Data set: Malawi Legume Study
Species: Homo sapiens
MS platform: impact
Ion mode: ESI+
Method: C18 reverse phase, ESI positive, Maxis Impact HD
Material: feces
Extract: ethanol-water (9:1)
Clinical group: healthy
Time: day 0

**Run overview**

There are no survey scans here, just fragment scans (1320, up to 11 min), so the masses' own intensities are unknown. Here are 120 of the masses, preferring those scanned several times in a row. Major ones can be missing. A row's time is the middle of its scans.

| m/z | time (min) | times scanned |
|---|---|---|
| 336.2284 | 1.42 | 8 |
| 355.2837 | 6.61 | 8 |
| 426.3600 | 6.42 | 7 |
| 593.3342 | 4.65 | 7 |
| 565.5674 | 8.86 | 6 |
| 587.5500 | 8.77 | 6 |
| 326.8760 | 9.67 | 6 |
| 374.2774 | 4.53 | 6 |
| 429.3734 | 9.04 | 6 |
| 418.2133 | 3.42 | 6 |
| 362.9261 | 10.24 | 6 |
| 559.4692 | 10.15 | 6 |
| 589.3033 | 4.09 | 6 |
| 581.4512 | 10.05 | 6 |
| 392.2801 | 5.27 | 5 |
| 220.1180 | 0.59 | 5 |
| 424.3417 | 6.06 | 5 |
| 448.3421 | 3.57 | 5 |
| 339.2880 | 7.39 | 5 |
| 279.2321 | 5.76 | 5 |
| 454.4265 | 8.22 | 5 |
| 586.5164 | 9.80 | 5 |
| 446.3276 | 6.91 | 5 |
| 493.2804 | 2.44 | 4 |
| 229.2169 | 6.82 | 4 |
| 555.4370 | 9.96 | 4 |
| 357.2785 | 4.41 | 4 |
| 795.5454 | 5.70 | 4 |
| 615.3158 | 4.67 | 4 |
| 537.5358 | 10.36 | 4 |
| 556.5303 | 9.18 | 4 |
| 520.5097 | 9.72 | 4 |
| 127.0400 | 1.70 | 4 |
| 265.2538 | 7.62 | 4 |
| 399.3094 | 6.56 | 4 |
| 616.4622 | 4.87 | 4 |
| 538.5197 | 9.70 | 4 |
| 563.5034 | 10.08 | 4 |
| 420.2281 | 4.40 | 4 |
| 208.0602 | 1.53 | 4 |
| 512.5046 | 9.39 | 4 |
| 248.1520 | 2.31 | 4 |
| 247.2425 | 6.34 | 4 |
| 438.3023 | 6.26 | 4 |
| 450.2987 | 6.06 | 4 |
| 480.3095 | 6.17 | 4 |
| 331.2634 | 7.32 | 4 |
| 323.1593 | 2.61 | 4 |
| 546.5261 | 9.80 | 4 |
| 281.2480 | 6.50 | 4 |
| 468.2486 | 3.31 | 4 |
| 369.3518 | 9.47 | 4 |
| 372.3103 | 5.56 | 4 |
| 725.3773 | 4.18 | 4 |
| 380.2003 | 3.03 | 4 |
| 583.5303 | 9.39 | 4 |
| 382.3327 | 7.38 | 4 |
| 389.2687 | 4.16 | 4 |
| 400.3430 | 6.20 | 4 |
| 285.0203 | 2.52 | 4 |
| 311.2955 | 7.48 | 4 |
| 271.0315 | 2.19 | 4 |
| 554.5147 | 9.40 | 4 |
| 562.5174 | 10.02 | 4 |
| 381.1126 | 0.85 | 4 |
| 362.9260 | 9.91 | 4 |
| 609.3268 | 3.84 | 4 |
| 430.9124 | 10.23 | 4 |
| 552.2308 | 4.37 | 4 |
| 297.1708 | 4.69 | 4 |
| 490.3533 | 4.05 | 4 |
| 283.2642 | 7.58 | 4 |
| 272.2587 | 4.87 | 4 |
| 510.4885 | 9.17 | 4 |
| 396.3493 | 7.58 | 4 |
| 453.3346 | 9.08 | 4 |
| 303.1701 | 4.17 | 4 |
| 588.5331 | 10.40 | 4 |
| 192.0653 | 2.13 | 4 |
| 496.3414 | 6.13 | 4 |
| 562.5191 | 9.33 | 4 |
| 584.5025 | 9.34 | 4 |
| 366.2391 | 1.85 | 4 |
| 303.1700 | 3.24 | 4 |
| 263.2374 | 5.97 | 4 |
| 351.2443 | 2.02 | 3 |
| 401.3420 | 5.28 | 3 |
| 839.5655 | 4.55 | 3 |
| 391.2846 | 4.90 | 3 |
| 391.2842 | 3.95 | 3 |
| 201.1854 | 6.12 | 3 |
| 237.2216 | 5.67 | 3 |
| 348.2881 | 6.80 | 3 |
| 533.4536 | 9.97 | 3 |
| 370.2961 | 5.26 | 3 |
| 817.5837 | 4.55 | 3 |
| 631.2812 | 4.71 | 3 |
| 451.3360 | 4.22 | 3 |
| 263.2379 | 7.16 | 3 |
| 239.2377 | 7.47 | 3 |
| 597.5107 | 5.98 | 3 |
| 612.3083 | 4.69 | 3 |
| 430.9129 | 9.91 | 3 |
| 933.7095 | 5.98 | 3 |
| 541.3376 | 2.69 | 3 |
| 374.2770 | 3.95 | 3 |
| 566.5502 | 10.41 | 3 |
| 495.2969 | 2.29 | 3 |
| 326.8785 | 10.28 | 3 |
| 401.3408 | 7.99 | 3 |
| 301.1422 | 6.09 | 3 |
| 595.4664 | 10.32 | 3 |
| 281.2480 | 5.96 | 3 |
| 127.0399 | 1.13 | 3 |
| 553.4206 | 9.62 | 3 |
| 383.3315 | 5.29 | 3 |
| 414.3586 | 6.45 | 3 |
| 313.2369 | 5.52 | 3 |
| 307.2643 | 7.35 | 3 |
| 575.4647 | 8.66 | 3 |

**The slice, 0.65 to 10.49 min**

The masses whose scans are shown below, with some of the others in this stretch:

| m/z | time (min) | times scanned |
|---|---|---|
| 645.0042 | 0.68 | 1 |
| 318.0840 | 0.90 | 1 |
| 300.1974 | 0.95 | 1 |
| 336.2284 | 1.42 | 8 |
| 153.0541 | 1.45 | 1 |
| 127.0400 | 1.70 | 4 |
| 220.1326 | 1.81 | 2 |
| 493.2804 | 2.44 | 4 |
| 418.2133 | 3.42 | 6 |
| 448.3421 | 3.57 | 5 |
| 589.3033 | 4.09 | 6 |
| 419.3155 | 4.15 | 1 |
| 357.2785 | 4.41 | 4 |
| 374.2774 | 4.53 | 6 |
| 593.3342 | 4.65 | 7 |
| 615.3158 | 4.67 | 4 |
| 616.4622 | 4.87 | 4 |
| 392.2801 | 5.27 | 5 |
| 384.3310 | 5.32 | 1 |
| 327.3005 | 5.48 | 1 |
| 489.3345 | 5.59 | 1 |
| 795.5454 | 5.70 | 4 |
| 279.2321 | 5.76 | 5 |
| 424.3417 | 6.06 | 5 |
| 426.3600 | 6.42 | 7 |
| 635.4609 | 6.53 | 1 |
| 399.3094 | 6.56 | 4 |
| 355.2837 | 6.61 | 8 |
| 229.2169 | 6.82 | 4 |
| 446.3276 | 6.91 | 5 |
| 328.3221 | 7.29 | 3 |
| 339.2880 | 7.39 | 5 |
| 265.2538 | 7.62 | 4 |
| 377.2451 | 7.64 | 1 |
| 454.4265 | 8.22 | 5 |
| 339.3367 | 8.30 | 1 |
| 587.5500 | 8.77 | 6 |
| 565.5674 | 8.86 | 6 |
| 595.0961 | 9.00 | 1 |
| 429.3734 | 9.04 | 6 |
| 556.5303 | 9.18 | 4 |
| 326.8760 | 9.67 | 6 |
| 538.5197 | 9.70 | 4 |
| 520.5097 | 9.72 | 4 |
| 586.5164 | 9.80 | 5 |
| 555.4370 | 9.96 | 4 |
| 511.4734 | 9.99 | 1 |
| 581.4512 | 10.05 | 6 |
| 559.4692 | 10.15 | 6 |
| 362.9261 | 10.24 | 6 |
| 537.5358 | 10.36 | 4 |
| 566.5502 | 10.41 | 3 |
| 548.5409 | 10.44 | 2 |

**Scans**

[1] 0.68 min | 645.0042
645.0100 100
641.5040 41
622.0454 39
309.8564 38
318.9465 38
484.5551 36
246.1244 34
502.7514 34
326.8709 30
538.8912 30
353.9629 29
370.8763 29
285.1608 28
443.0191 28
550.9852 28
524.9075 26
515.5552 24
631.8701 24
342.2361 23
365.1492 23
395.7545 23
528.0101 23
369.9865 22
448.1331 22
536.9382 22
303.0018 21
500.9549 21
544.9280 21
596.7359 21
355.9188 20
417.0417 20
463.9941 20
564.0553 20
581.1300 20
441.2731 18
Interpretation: Reads as inorganic or metal-containing ion.

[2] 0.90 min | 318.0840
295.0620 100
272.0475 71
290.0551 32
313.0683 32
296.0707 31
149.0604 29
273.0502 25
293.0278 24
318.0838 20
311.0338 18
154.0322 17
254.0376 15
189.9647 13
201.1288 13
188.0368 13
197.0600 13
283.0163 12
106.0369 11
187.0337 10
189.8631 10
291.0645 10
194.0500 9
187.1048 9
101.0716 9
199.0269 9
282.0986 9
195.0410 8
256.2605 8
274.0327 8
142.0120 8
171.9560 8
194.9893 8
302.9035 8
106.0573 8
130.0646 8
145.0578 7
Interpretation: By mass alone: 130.0646 C9H8N+, 101.0716 C4H9N2O+.

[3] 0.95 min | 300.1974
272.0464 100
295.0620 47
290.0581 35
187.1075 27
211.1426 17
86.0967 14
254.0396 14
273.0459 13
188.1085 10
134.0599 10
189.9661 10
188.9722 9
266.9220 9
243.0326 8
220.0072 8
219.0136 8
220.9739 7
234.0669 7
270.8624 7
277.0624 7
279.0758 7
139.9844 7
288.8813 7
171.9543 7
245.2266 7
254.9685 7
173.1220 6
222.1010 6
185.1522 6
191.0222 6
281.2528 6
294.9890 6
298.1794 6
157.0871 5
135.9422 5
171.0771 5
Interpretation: By mass alone: 86.0967 C5H12N+.

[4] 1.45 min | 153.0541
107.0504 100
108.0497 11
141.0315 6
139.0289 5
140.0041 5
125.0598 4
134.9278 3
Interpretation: C8H9O3+; most likely C8H8O3 as [M+H]+. No structure assigned.
Possible structures for C8H8O3 [M+H]+ (probability): 4-hydroxyphenylacetic acid, O=C(O)Cc1ccc(O)cc1: 0.07; Phenoxyacetic acid, O=C(O)COc1ccccc1: 0.07; 3-Hydroxyphenylacetic acid, O=C(O)Cc1cccc(O)c1: 0.05; Mandelic acid, O=C(O)C(O)c1ccccc1: 0.04; none of these: 0.77
Fragment ions: 107.0504 C7H7O+ loss of CH2O2

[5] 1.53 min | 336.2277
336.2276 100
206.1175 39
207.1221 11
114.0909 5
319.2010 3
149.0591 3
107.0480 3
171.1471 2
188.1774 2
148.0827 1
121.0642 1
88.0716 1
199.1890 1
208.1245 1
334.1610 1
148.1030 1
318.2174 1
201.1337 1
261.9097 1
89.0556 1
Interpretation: C18H30N3O3+; most likely C18H29N3O3 as [M+H]+. No structure assigned. Class: Phenols.
Possible structures for C18H29N3O3 [M+H]+ (probability): CC(=O)NCCCCNCCCNC(=O)CCc1ccc(O)cc1 (in silico): 0.22; none of these: 0.78
Fragment ions: 336.2276 C18H30N3O3+ (precursor); 319.2010 C18H27N2O3+ loss of NH3; 206.1175 C12H16NO2+ loss of C6H14N2O; 114.0909 C6H12NO+

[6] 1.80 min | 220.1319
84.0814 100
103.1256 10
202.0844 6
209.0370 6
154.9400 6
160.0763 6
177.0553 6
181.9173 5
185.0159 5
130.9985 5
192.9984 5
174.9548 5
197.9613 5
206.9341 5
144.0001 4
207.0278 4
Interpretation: C13H18NO2+; most likely C13H17NO2 as [M+H]+. No structure assigned. This scan alone may not settle the call.
Fragment ions: 160.0763 C10H10NO+ loss of C3H8O; 84.0814 C5H10N+ loss of C8H8O2

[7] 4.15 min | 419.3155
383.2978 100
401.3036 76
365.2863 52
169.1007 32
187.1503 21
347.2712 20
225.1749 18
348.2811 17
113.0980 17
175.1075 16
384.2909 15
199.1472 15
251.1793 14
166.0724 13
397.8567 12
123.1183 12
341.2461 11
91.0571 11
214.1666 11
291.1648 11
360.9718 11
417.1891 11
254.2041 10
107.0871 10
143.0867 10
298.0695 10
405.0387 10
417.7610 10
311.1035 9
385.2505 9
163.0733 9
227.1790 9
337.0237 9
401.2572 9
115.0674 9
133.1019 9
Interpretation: The ion is C26H43O4+.
Possible structures (probability): CCC1C(O)C2C3CCC(C(C)CCC(=O)O)C3(C)CC(O)C2C2(C)CCC(O)CC12 as [M+H-H2O]+: 0.19; CCC1C(=O)C2C3CCC(C(C)CCC(=O)O)C3(C)CCC2C2(C)CCC(O)CC12 as [M+H]+: 0.15; CC=C1C(O)C2C(CCC3(C)C(C(C)CCC(=O)O)CCC23)C2(C)CCC(O)CC12 as [M+H]+: 0.05; CC(CCCCC(=O)O)C1CCC2C3C(=O)CC4CC(O)CCC4(C)C3CCC12C as [M+H]+ (in silico): 0.05; none of these: 0.56
Fragment ions: 401.3036 C26H41O3+ loss of H2O; 383.2978 C26H39O2+ loss of 2 H2O; 365.2863 C26H37O+ loss of 3 H2O; 348.2811 C26H36+•; 254.2041 C19H26+•; 227.1790 C17H23+ loss of C9H20O4; 169.1007 C13H13+; 143.0867 C11H11+; 133.1019 C10H13+

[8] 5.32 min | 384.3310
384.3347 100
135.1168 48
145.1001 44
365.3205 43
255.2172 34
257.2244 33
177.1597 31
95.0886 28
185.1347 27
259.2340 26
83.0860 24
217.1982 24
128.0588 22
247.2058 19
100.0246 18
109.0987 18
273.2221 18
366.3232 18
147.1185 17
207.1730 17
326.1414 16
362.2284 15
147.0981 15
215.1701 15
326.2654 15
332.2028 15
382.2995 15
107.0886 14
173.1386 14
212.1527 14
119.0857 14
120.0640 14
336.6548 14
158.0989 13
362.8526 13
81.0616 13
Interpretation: By mass alone: 135.1168 C10H15+, 119.0857 C9H11+, 83.0860 C6H11+.

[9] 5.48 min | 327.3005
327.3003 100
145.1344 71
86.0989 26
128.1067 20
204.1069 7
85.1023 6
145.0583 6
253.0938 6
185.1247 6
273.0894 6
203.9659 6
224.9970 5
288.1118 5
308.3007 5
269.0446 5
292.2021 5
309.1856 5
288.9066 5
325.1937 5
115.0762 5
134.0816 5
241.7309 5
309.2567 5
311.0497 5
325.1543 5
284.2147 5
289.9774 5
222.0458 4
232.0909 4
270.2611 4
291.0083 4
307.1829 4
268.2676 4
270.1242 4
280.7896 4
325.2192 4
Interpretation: The ion is C19H39N2O2+.
Possible structures for C19H38N2O2 [M+H]+ (probability): CCCCCCCCCCCC(=O)NCCCCCNC(C)=O (in silico): 0.13; none of these: 0.87
Fragment ions: 327.3003 C19H39N2O2+ (precursor); 145.1344 C7H17N2O+ loss of C12H22O; 128.1067 C7H14NO+ loss of C12H25NO; 115.0762 C6H11O2+; 85.1023 C6H13+

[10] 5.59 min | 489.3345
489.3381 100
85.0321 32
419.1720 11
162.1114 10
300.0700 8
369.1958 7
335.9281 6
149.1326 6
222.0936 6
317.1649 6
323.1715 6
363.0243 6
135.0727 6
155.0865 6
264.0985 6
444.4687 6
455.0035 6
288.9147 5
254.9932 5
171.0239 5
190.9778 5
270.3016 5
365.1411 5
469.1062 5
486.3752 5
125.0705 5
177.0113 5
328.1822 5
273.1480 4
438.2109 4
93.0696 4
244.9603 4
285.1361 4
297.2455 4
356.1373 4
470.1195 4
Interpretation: By mass alone: 155.0865 C12H11+, 149.1326 C11H17+, 93.0696 C7H9+.

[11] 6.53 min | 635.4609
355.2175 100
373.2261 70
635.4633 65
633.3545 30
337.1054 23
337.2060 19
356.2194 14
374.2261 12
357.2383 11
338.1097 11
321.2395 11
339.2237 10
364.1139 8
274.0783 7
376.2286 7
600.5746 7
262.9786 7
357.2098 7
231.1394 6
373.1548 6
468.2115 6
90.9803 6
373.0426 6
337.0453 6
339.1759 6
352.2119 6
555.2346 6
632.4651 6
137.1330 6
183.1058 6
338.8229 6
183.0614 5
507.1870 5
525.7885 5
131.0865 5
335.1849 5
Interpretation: By mass alone: 137.1330 C10H17+, 131.0865 C10H11+.

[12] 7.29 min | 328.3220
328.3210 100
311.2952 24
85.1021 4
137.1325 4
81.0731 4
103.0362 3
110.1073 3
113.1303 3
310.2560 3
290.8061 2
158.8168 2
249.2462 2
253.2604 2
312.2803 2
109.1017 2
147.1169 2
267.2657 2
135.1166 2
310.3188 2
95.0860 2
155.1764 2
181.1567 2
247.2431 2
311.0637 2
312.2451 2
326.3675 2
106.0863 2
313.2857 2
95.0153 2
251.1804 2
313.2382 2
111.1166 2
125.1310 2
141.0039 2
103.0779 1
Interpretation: The ion is C20H42NO2+.
Fragment ions: 328.3210 C20H42NO2+ (precursor); 311.2952 C20H39O2+ loss of NH3; 247.2431 C18H31+; 147.1169 C11H15+; 137.1325 C10H17+; 135.1166 C10H15+; 111.1166 C8H15+; 109.1017 C8H13+; 106.0863 C4H12NO2+; 95.0860 C7H11+; 85.1021 C6H13+

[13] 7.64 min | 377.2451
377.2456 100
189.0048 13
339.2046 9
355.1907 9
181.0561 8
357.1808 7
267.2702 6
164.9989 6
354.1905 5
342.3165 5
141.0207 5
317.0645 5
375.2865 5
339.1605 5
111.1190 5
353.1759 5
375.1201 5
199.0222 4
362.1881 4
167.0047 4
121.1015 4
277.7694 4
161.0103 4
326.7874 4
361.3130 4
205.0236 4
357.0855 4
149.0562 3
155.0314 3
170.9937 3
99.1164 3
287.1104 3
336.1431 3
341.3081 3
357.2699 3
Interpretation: By mass alone: 121.1015 C9H13+, 99.1164 C7H15+.

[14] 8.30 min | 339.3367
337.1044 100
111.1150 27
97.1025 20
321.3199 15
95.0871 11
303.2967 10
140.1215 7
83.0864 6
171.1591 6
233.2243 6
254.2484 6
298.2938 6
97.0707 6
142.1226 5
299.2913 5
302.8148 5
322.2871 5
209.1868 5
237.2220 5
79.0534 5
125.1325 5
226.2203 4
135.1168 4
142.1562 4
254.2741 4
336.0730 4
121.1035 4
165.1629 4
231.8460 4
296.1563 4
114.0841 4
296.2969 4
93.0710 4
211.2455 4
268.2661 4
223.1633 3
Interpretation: By mass alone: 97.1025 C7H13+, 83.0864 C6H11+.

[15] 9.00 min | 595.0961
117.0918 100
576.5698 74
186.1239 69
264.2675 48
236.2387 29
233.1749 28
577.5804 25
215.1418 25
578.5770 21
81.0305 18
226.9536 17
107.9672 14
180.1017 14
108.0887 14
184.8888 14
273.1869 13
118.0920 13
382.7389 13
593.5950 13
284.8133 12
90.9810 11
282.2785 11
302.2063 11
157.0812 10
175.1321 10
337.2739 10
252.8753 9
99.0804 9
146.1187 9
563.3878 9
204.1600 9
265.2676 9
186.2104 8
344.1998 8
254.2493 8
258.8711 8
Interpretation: By mass alone: 146.1187 C7H16NO2+, 117.0918 C6H13O2+.

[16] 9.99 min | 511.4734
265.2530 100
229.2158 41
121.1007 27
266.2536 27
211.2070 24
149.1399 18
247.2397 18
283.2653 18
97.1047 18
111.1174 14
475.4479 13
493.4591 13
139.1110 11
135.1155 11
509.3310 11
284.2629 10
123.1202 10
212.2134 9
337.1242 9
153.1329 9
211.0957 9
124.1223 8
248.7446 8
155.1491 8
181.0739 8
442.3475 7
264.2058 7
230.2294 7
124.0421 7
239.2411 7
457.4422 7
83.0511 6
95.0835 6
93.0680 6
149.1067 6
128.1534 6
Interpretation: The ion is C32H63O4+. Class: Fatty Acyls.
Fragment ions: 457.4422 C32H57O+ loss of 3 H2O; 283.2653 C18H35O2+; 265.2530 C18H33O+; 229.2158 C14H29O2+; 211.2070 C14H27O+; 121.1007 C9H13+; 111.1174 C8H15+

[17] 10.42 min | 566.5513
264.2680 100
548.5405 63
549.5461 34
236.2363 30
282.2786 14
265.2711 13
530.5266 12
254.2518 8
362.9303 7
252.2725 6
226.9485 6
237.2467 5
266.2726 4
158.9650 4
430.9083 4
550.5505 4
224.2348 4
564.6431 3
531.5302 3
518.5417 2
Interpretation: ceramide; Cer 36:1;O2; C36H71NO3; [M+H]+. Only the total of carbons and double bonds is known.
Fragment ions: 548.5405 C36H70NO2+ loss of H2O; 282.2786 C18H36NO+; 264.2680 C18H34N+

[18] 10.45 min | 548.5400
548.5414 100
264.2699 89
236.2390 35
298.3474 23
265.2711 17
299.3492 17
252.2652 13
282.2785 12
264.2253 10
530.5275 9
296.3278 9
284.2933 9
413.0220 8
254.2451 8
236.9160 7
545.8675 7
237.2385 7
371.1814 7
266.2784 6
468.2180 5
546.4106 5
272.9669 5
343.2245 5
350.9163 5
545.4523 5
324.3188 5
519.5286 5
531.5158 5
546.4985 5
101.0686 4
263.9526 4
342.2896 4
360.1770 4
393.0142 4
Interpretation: Appears at about the same time as scan 17, and the two masses fit one molecule, C36H71NO3, as [M+H]+ there and [M+H-H2O]+ here. The ion is then C36H70NO2+.
Fragment ions: 548.5414 C36H70NO2+ (precursor); 531.5158 C36H67O2+ loss of NH3; 298.3474 C20H44N+; 282.2785 C18H36NO+; 264.2699 C18H34N+; 236.2390 C16H30N+

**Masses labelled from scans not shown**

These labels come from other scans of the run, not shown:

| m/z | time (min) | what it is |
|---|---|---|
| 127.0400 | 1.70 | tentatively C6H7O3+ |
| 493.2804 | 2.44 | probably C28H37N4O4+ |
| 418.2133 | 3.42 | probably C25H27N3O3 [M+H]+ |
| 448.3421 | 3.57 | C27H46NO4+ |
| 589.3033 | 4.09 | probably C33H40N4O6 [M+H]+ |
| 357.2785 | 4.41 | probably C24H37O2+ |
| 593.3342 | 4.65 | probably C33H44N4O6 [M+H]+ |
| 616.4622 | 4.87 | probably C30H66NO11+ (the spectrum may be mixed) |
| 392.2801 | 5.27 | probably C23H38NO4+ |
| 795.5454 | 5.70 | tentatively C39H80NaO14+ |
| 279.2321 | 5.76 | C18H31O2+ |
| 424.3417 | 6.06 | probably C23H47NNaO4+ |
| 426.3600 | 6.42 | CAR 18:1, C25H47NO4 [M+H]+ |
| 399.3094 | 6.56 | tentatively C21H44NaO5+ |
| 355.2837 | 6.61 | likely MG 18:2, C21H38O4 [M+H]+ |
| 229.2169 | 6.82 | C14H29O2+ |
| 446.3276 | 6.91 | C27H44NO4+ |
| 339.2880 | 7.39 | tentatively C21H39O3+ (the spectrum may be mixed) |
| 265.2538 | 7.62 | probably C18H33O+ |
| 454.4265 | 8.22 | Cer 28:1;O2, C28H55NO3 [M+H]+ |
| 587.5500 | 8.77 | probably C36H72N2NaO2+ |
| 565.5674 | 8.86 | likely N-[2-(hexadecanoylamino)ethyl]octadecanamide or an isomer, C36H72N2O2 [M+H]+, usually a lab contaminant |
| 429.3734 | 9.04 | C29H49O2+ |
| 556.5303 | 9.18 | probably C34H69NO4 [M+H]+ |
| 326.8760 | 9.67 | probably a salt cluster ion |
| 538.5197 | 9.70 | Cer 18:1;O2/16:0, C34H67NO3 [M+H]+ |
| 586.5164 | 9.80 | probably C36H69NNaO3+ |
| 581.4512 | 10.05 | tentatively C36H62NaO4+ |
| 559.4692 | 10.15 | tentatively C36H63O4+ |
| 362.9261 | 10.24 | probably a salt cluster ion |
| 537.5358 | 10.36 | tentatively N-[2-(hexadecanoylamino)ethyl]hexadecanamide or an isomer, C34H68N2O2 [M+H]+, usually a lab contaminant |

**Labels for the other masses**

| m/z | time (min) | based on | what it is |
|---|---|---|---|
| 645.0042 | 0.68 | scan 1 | probably an inorganic or metal-containing ion |
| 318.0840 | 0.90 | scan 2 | unknown |
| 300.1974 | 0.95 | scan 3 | unknown |
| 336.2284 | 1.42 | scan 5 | probably C18H29N3O3 [M+H]+ |
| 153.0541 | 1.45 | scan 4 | probably C8H8O3 [M+H]+ |
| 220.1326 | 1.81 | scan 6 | probably C13H17NO2 [M+H]+ |
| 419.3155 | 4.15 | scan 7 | C26H43O4+ |
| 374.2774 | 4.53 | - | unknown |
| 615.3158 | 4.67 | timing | probably [M+Na]+ of the molecule that gives 593.3342 (C33H44N4O6) |
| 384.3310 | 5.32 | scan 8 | unknown |
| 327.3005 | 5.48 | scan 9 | C19H39N2O2+ |
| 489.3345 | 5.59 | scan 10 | unknown |
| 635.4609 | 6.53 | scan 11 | unknown |
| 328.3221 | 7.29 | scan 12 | C20H42NO2+ |
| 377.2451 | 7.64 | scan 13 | unknown |
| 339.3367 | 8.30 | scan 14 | unknown |
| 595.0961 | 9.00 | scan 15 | unknown |
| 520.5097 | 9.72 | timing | probably [M+H-H2O]+ of the molecule that gives 538.5197 (Cer 18:1;O2/16:0) |
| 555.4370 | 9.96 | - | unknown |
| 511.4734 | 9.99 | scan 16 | C32H63O4+ |
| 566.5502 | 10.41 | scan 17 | Cer 36:1;O2, C36H71NO3 [M+H]+ |
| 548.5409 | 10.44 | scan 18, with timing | probably [M+H-H2O]+ of the molecule that gives 566.5502 (Cer 36:1;O2) |

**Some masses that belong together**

- At 4.65 min, 2 masses probably come from one molecule, C33H44N4O6: 593.3342 [M+H]+ and 615.3158 [M+Na]+.
- At 9.70 min, 2 masses probably come from one molecule, Cer 18:1;O2/16:0 (C34H67NO3): 538.5197 [M+H]+ and 520.5097 [M+H-H2O]+.
- At 10.41 min, 2 masses probably come from one molecule, Cer 36:1;O2 (C36H71NO3): 566.5502 [M+H]+ and 548.5409 [M+H-H2O]+.